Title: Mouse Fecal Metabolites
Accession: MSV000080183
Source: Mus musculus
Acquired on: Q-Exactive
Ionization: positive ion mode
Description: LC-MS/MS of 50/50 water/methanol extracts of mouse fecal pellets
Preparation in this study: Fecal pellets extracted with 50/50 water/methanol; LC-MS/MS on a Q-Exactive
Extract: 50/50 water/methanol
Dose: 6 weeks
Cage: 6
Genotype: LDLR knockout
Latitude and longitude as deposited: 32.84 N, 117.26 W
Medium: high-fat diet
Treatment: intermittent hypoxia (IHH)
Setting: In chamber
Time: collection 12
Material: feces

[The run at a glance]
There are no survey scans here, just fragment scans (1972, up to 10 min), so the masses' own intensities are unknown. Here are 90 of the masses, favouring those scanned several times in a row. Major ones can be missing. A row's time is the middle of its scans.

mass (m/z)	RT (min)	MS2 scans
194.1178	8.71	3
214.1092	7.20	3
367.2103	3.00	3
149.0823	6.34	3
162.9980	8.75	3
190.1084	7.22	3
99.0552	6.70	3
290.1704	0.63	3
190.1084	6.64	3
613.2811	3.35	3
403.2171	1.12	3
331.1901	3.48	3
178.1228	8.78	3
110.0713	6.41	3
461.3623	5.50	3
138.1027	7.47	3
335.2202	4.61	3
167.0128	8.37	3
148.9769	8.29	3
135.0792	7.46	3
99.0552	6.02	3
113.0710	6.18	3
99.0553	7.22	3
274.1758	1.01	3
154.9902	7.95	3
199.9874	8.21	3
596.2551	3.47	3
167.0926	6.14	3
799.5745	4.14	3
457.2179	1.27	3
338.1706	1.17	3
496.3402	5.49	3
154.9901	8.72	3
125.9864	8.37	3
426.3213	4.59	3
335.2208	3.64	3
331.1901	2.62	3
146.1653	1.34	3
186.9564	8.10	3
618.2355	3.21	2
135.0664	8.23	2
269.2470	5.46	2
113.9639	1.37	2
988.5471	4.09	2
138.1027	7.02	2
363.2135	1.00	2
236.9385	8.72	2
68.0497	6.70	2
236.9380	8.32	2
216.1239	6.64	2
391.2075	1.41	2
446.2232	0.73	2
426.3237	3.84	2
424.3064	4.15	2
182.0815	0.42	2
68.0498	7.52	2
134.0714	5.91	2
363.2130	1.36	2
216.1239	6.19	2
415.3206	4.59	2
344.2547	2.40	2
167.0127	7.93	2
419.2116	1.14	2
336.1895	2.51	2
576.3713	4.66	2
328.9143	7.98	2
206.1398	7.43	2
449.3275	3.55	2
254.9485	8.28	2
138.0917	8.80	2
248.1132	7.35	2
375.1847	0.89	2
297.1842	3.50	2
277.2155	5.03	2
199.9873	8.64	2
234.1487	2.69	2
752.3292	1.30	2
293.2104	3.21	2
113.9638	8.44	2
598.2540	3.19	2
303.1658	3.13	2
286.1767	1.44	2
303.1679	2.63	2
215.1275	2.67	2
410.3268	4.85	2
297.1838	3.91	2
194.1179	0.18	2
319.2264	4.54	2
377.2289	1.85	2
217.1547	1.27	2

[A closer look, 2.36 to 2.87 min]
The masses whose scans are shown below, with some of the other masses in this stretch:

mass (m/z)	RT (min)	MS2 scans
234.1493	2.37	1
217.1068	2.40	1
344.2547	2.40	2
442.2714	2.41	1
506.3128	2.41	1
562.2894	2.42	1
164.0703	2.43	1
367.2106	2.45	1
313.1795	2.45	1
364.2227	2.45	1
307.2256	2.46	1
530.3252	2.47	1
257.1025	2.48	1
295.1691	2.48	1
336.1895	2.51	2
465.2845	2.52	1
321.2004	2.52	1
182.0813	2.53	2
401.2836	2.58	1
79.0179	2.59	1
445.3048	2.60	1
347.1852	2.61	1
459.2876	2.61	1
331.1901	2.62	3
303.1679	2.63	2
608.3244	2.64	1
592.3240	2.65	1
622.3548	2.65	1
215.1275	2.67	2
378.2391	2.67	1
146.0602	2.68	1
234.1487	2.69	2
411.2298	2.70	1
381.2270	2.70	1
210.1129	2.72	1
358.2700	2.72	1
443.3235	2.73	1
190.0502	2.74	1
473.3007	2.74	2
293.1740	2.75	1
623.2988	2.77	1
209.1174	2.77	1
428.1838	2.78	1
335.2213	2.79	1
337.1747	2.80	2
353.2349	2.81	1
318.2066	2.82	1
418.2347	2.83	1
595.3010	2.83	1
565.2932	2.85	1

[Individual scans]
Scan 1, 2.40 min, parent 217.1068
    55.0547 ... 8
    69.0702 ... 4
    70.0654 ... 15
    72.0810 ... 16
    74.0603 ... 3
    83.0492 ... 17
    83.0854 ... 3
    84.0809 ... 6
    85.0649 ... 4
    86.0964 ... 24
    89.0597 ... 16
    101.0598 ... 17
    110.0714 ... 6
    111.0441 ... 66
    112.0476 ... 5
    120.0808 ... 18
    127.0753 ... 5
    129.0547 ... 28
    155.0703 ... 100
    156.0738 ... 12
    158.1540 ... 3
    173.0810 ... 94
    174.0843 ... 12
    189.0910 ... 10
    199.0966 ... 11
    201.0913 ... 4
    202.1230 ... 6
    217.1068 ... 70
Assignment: Losses from the precursor: H2O to 199.0966. Fragments with one fitting formula: 120.0808 C8H10N+, 89.0597 C4H9O2+, 86.0964 C5H12N+, 84.0809 C5H10N+, 72.0810 C4H10N+, 70.0654 C4H8N+, 55.0547 C4H7+. Often a marker: 120.0808 (phenylalanine immonium), 89.0597 (polyethylene glycol unit), 86.0964 (leucine or isoleucine immonium); isomers are possible. No formula scored well. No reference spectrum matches.

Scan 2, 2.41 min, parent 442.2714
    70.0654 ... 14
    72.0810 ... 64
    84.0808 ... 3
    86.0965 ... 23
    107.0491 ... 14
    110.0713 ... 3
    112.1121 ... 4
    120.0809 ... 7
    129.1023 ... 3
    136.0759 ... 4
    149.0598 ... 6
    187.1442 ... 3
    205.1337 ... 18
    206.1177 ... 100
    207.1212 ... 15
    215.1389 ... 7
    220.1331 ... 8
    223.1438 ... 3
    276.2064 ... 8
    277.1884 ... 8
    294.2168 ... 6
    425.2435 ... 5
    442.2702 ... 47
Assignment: Likely formula C25H35N3O4 ([M+H]+, ion C25H36N3O4+). Confidence 0.85. Likely class: Phenols.
Structure candidates for C25H35N3O4 [M+H]+, most likely first:
NCCCCN(CCCNC(=O)CCc1ccc(O)cc1)C(=O)CCc1ccc(O)cc1 (in silico) (0.09)
O=C(CCc1ccc(O)cc1)NCCCCNCCCNC(=O)CCc1ccc(O)cc1 (in silico) (0.05)
other (0.86)
Peaks:
70.0654: C4H8N+
72.0810: C4H10N+
86.0965: C5H12N+
107.0491: C7H7O+
112.1121: C7H14N+
120.0809: C8H10N+
136.0759: C8H10NO+
149.0598: C9H9O2+
205.1337: C12H17N2O+
206.1177: C12H16NO2+
215.1389: C10H19N2O3+
220.1331: C13H18NO2+
276.2064: C16H26N3O+ loss of C9H10O3
294.2168: C16H28N3O2+ loss of C9H8O2
425.2435: C25H33N2O4+ loss of NH3
442.2702: C25H36N3O4+ (precursor)

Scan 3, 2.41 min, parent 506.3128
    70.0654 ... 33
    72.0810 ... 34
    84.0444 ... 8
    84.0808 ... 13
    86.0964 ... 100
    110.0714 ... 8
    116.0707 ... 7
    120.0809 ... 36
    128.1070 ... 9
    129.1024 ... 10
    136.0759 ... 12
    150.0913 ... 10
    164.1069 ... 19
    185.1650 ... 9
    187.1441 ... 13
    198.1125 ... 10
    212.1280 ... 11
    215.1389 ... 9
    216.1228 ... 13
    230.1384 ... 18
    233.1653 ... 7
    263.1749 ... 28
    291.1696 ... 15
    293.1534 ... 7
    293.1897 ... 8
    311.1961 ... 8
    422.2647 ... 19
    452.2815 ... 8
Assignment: Fragments with one fitting formula: 120.0809 C8H10N+, 116.0707 C5H10NO2+, 86.0964 C5H12N+, 84.0808 C5H10N+, 84.0444 C4H6NO+, 72.0810 C4H10N+, 70.0654 C4H8N+. Often a marker: 120.0809 (phenylalanine immonium), 86.0964 (leucine or isoleucine immonium), 70.0654 (proline immonium); isomers are possible. No formula scored well. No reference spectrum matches.

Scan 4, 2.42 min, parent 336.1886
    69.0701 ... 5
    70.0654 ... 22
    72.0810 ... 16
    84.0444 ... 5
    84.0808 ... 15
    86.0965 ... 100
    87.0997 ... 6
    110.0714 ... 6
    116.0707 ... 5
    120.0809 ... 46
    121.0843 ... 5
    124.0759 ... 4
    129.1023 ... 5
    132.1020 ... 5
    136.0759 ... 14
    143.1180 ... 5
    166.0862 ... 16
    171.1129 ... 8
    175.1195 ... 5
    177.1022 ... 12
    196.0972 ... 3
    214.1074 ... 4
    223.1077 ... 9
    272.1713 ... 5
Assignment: [M+H]+ of C17H25N3O4; a weak lead is Ile-Gly-Phe, CCC(C)C(N)C(=O)NCC(=O)NC(Cc1ccccc1)C(=O)O or something close to it. Confidence 0.57. Likely class: Polypeptides.
Peaks:
69.0701: C5H9+
70.0654: C4H8N+
72.0810: C4H10N+
84.0444: C4H6NO+
84.0808: C5H10N+
86.0965: C5H12N+
110.0714: C5H8N3+
116.0707: C5H10NO2+
120.0809: C8H10N+
124.0759: C7H10NO+
129.1023: C6H13N2O+
132.1020: C6H14NO2+
136.0759: C8H10NO+
143.1180: C7H15N2O+ loss of C10H11NO3
166.0862: C9H12NO2+ loss of C8H14N2O2
171.1129: C8H15N2O2+ loss of C9H11NO2
177.1022: C10H13N2O+ loss of C7H13NO3
223.1077: C11H15N2O3+ loss of C6H11NO

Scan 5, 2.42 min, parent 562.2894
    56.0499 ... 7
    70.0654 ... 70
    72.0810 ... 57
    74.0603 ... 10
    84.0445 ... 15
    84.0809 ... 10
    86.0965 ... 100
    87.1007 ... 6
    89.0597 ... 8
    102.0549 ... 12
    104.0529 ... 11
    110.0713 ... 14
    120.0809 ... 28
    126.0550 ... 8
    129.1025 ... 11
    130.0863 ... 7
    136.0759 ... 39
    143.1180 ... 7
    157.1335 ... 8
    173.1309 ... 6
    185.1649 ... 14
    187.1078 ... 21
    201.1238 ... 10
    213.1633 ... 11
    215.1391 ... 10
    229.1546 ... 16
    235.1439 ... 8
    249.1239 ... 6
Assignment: Fragments with one fitting formula: 120.0809 C8H10N+, 102.0549 C4H8NO2+, 89.0597 C4H9O2+, 86.0965 C5H12N+, 84.0809 C5H10N+, 84.0445 C4H6NO+, 74.0603 C3H8NO+, 72.0810 C4H10N+, 70.0654 C4H8N+, 56.0499 C3H6N+. Often a marker: 120.0809 (phenylalanine immonium), 86.0965 (leucine or isoleucine immonium), 70.0654 (proline immonium); isomers are possible. No formula scored well. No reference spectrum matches.

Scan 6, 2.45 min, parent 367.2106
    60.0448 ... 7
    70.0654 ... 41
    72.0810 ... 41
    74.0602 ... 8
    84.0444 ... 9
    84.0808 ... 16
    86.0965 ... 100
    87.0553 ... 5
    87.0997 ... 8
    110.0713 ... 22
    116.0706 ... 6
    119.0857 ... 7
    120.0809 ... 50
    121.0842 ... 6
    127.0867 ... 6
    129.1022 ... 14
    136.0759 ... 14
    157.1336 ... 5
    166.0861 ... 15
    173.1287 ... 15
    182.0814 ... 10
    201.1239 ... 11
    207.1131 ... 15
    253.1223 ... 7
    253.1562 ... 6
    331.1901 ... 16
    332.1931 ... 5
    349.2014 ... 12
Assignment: Losses from the precursor: H2O to 349.2014, 2 H2O to 331.1901. Fragments with one fitting formula: 120.0809 C8H10N+, 119.0857 C9H11+, 116.0706 C5H10NO2+, 87.0553 C3H7N2O+, 86.0965 C5H12N+, 84.0808 C5H10N+, 84.0444 C4H6NO+, 74.0602 C3H8NO+, 72.0810 C4H10N+, 70.0654 C4H8N+, 60.0448 C2H6NO+. Often a marker: 120.0809 (phenylalanine immonium), 86.0965 (leucine or isoleucine immonium), 84.0808 (lysine or pipecolate immonium); isomers are possible. No formula scored well. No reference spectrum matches.

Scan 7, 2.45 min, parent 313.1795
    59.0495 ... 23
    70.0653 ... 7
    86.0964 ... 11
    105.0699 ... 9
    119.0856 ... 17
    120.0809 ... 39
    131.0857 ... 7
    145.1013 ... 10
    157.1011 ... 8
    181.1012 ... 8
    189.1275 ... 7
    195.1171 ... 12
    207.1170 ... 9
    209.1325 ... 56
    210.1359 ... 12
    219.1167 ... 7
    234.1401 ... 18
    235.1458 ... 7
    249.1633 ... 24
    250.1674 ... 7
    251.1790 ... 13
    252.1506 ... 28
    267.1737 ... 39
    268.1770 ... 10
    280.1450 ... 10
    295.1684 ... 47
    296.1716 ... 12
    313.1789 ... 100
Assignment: Losses from the precursor: H2O to 295.1684, CH2O2 to 267.1737, CH2O2 + H2O to 249.1633. Fragments with one fitting formula: 157.1011 C12H13+, 145.1013 C11H13+, 131.0857 C10H11+, 120.0809 C8H10N+, 119.0856 C9H11+, 105.0699 C8H9+, 86.0964 C5H12N+, 70.0653 C4H8N+, 59.0495 C3H7O+. Often a marker: 120.0809 (phenylalanine immonium), 86.0964 (leucine or isoleucine immonium); isomers are possible. No formula scored well. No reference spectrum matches.

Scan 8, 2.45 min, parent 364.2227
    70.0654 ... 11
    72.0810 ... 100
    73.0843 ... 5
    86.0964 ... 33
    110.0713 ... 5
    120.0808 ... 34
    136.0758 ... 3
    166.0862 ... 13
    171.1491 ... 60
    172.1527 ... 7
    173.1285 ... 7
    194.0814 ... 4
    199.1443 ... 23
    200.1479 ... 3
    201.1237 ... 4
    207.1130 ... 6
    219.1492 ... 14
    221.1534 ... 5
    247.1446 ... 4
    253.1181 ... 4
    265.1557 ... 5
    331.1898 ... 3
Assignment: Likely formula C19H29N3O4 ([M+H]+, ion C19H30N3O4+). A better scan would help confirm this. Confidence 0.91.
Structure candidates for C19H29N3O4 [M+H]+, most likely first:
Phe-Val-Val, CC(C)C(NC(=O)C(NC(=O)C(N)Cc1ccccc1)C(C)C)C(=O)O (0.06)
Val-Phe-Val, CC(C)C(N)C(=O)NC(Cc1ccccc1)C(=O)NC(C(=O)O)C(C)C (0.04)
other (0.90)
Peaks:
70.0654: C4H8N+
72.0810: C4H10N+
86.0964: C5H12N+
110.0713: C5H8N3+
120.0808: C8H10N+
166.0862: C9H12NO2+ loss of C10H18N2O2
171.1491: C9H19N2O+ loss of C10H11NO3
173.1285: C8H17N2O2+ loss of C11H13NO2
194.0814: C10H12NO3+ loss of C9H18N2O
199.1443: C10H19N2O2+ loss of C9H11NO2
201.1237: C9H17N2O3+ loss of C10H13NO
207.1130: C11H15N2O2+ loss of C8H15NO2
219.1492: C13H19N2O+ loss of C6H11NO3
221.1534: C14H21O2+ loss of C5H9N3O2
265.1557: C14H21N2O3+ loss of C5H9NO

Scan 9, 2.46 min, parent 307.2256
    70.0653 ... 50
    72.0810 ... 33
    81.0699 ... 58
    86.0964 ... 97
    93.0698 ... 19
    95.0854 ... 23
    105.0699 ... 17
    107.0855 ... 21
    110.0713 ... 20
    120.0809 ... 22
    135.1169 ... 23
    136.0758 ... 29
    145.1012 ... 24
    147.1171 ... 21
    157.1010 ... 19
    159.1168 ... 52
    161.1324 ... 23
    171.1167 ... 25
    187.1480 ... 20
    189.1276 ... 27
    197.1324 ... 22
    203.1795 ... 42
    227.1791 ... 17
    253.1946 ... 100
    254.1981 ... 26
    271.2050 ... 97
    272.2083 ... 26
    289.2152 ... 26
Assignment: Losses from the precursor: H2O to 289.2152, 2 H2O to 271.2050, 3 H2O to 253.1946. Fragments with one fitting formula: 161.1324 C12H17+, 159.1168 C12H15+, 147.1171 C11H15+, 145.1012 C11H13+, 135.1169 C10H15+, 107.0855 C8H11+, 105.0699 C8H9+, 95.0854 C7H11+, 93.0698 C7H9+, 86.0964 C5H12N+, 81.0699 C6H9+, 72.0810 C4H10N+, 70.0653 C4H8N+. Often a marker: 86.0964 (leucine or isoleucine immonium), 70.0653 (proline immonium); isomers are possible. No formula scored well. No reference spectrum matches.

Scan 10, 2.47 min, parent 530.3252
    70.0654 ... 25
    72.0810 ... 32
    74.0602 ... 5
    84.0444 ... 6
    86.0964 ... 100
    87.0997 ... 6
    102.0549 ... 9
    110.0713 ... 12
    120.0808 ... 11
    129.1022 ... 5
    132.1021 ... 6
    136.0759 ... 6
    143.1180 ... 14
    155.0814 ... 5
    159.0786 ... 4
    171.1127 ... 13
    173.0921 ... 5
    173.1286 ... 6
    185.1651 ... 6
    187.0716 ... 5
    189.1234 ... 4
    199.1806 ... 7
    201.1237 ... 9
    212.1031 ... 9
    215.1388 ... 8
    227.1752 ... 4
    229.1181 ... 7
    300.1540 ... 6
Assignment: Fragments with one fitting formula: 120.0808 C8H10N+, 102.0549 C4H8NO2+, 86.0964 C5H12N+, 84.0444 C4H6NO+, 72.0810 C4H10N+, 70.0654 C4H8N+. Often a marker: 86.0964 (leucine or isoleucine immonium), 70.0654 (proline immonium); isomers are possible. No formula scored well. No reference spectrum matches.

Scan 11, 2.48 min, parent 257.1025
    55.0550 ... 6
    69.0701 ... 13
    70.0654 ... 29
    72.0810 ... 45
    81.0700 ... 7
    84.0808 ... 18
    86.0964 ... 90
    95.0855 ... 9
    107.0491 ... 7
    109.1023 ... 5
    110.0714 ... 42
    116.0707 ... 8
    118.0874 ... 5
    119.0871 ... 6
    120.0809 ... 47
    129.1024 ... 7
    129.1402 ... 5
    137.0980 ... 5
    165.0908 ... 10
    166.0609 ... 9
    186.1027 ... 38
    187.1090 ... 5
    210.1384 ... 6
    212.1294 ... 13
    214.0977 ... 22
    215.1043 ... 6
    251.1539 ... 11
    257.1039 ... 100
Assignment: Tentative composition C13H13N4O2+. Confidence 0.87.
Peaks:
55.0550: C4H7+
69.0701: C5H9+ loss of C8H4N4O2
70.0654: C4H8N+ loss of C9H5N3O2
81.0700: C6H9+ loss of C7H4N4O2
107.0491: C7H7O+ loss of C6H6N4O
110.0714: C5H8N3+ loss of C8H5NO2
120.0809: C8H10N+ loss of C5H3N3O2
166.0609: C7H8N3O2+ loss of C6H5N
186.1027: C11H12N3+ loss of C2HNO2
214.0977: C12H12N3O+ loss of HNCO
257.1039: C13H13N4O2+ (precursor)

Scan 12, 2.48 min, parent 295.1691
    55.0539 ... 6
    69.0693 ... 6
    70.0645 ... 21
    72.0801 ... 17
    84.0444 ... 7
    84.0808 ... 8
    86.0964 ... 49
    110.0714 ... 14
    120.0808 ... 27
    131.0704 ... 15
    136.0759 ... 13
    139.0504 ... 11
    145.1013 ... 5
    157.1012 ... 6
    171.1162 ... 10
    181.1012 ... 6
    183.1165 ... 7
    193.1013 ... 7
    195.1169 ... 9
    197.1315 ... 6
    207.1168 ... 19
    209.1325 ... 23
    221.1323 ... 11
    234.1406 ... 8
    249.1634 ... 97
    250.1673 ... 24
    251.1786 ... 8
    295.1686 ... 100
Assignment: Losses from the precursor: CH2O2 to 249.1634. Fragments with one fitting formula: 157.1012 C12H13+, 145.1013 C11H13+, 120.0808 C8H10N+, 86.0964 C5H12N+, 84.0808 C5H10N+, 84.0444 C4H6NO+, 72.0801 C4H10N+, 70.0645 C4H8N+, 69.0693 C5H9+, 55.0539 C4H7+. Often a marker: 120.0808 (phenylalanine immonium), 86.0964 (leucine or isoleucine immonium), 70.0645 (proline immonium); isomers are possible. No formula scored well. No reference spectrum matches.

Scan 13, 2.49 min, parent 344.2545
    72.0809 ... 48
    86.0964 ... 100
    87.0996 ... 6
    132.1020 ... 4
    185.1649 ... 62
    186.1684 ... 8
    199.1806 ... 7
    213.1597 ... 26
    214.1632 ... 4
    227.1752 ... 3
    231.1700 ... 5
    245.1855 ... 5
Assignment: Likely formula C17H33N3O4 ([M+H]+, ion C17H34N3O4+). Confidence 0.99. Likely class: Polypeptides.
Structure candidates for C17H33N3O4 [M+H]+, most likely first:
Val-Ile-Ile, CCC(C)C(NC(=O)C(NC(=O)C(N)C(C)C)C(C)CC)C(=O)O (0.06)
Val-Ile-Leu, CCC(C)C(NC(=O)C(N)C(C)C)C(=O)NC(CC(C)C)C(=O)O (0.04)
Val-Leu-Ile, CCC(C)C(NC(=O)C(CC(C)C)NC(=O)C(N)C(C)C)C(=O)O (0.03)
other (0.87)
Peaks:
72.0809: C4H10N+
86.0964: C5H12N+
185.1649: C10H21N2O+ loss of C7H13NO3
199.1806: C11H23N2O+ loss of C6H11NO3
213.1597: C11H21N2O2+ loss of C6H13NO2
231.1700: C11H23N2O3+ loss of C6H11NO
245.1855: C12H25N2O3+ loss of C5H9NO

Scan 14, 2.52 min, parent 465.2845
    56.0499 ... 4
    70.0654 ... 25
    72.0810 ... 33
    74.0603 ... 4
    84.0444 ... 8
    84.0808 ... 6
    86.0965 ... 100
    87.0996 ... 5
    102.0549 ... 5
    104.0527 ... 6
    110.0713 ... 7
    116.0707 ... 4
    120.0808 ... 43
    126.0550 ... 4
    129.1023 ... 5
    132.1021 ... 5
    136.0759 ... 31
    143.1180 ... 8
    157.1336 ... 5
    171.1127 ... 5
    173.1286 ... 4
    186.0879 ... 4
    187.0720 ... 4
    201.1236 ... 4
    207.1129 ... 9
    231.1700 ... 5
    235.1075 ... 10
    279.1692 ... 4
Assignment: Fragments with one fitting formula: 120.0808 C8H10N+, 102.0549 C4H8NO2+, 86.0965 C5H12N+, 84.0808 C5H10N+, 84.0444 C4H6NO+, 72.0810 C4H10N+, 70.0654 C4H8N+. Often a marker: 120.0808 (phenylalanine immonium), 86.0965 (leucine or isoleucine immonium), 70.0654 (proline immonium); isomers are possible. No formula scored well. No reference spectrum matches.

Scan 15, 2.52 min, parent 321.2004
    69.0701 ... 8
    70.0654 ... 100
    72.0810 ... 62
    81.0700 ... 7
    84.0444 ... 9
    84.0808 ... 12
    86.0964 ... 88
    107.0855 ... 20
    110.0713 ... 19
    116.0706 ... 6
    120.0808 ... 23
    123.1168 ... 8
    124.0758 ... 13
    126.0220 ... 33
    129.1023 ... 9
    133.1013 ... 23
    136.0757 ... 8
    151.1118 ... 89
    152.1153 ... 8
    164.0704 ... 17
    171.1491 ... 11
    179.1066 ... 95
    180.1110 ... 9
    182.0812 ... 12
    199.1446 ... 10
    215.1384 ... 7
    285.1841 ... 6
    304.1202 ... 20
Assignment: Fragments with one fitting formula: 133.1013 C10H13+, 123.1168 C9H15+, 120.0808 C8H10N+, 116.0706 C5H10NO2+, 107.0855 C8H11+, 86.0964 C5H12N+, 84.0808 C5H10N+, 84.0444 C4H6NO+, 81.0700 C6H9+, 72.0810 C4H10N+, 70.0654 C4H8N+, 69.0701 C5H9+. Often a marker: 120.0808 (phenylalanine immonium), 86.0964 (leucine or isoleucine immonium), 70.0654 (proline immonium); isomers are possible. Formula candidates: C14H29N2O6+, score 0.24. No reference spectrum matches.

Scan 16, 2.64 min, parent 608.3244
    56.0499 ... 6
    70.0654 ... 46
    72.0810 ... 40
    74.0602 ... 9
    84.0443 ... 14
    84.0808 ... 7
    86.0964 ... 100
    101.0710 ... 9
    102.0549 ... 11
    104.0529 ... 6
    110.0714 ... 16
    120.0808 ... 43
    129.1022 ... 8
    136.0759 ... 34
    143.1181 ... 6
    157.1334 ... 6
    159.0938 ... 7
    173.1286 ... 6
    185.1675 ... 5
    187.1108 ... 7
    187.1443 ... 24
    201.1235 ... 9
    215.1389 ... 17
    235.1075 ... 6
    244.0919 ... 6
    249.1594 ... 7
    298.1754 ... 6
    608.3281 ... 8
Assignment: Fragments with one fitting formula: 120.0808 C8H10N+, 102.0549 C4H8NO2+, 101.0710 C4H9N2O+, 86.0964 C5H12N+, 84.0808 C5H10N+, 84.0443 C4H6NO+, 74.0602 C3H8NO+, 72.0810 C4H10N+, 70.0654 C4H8N+, 56.0499 C3H6N+. Often a marker: 120.0808 (phenylalanine immonium), 86.0964 (leucine or isoleucine immonium), 70.0654 (proline immonium); isomers are possible. No formula scored well. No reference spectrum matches.

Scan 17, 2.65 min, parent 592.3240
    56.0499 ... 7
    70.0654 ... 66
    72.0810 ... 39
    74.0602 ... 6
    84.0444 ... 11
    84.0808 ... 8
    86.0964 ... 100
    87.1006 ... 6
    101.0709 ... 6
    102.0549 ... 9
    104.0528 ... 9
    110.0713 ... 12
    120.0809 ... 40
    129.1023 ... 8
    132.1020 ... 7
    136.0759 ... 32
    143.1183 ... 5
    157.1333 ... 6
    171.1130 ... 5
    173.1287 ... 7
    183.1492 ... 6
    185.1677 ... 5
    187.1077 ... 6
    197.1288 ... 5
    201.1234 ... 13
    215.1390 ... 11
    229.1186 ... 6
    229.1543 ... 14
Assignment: Fragments with one fitting formula: 143.1183 C7H15N2O+, 120.0809 C8H10N+, 102.0549 C4H8NO2+, 101.0709 C4H9N2O+, 86.0964 C5H12N+, 84.0808 C5H10N+, 84.0444 C4H6NO+, 74.0602 C3H8NO+, 72.0810 C4H10N+, 70.0654 C4H8N+, 56.0499 C3H6N+. Often a marker: 120.0809 (phenylalanine immonium), 86.0964 (leucine or isoleucine immonium), 70.0654 (proline immonium); isomers are possible. No formula scored well. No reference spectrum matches.

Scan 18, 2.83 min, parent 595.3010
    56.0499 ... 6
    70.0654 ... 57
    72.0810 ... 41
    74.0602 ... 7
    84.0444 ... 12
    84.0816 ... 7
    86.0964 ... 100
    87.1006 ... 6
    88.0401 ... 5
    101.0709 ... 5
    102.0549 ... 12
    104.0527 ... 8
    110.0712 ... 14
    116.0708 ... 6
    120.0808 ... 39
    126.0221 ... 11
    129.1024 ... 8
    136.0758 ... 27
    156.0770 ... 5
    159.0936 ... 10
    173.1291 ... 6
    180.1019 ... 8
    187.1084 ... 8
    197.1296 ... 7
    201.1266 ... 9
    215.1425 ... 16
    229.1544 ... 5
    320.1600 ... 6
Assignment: Fragments with one fitting formula: 120.0808 C8H10N+, 116.0708 C5H10NO2+, 102.0549 C4H8NO2+, 88.0401 C3H6NO2+, 86.0964 C5H12N+, 84.0816 C5H10N+, 84.0444 C4H6NO+, 74.0602 C3H8NO+, 72.0810 C4H10N+, 70.0654 C4H8N+, 56.0499 C3H6N+. Often a marker: 120.0808 (phenylalanine immonium), 86.0964 (leucine or isoleucine immonium), 70.0654 (proline immonium); isomers are possible. No formula scored well. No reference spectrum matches.

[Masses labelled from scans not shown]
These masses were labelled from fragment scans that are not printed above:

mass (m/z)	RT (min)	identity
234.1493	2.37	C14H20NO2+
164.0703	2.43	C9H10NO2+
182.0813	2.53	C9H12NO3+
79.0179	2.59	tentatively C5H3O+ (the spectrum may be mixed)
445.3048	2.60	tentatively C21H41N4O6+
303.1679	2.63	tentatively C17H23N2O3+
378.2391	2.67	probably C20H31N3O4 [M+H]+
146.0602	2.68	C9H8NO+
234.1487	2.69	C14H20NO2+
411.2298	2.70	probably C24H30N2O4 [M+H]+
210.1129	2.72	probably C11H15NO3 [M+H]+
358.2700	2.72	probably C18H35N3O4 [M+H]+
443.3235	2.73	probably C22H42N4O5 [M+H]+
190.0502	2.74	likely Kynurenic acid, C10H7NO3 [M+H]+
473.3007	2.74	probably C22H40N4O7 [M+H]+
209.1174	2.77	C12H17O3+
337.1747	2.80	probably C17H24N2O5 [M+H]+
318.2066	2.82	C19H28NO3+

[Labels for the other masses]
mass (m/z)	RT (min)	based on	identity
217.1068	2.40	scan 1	unassigned
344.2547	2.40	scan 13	probably C17H33N3O4 [M+H]+
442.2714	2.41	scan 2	probably C25H35N3O4 [M+H]+
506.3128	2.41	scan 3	unassigned
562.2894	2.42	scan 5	unassigned
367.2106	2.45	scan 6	unassigned
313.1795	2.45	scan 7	unassigned
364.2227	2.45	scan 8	probably C19H29N3O4 [M+H]+
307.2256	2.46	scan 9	unassigned
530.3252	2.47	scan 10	unassigned
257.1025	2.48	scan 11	tentatively C13H13N4O2+
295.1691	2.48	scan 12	unassigned
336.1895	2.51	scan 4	tentatively Ile-Gly-Phe or an isomer, C17H25N3O4 [M+H]+
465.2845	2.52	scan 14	unassigned
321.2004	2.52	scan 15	unassigned
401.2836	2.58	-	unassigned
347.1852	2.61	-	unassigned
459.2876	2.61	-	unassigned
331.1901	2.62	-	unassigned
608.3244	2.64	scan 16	unassigned
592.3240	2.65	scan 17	unassigned
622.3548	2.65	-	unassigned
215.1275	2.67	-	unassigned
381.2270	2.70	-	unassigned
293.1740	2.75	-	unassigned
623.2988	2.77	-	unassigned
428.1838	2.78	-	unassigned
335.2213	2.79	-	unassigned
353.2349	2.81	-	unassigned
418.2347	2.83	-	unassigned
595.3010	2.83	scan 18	unassigned
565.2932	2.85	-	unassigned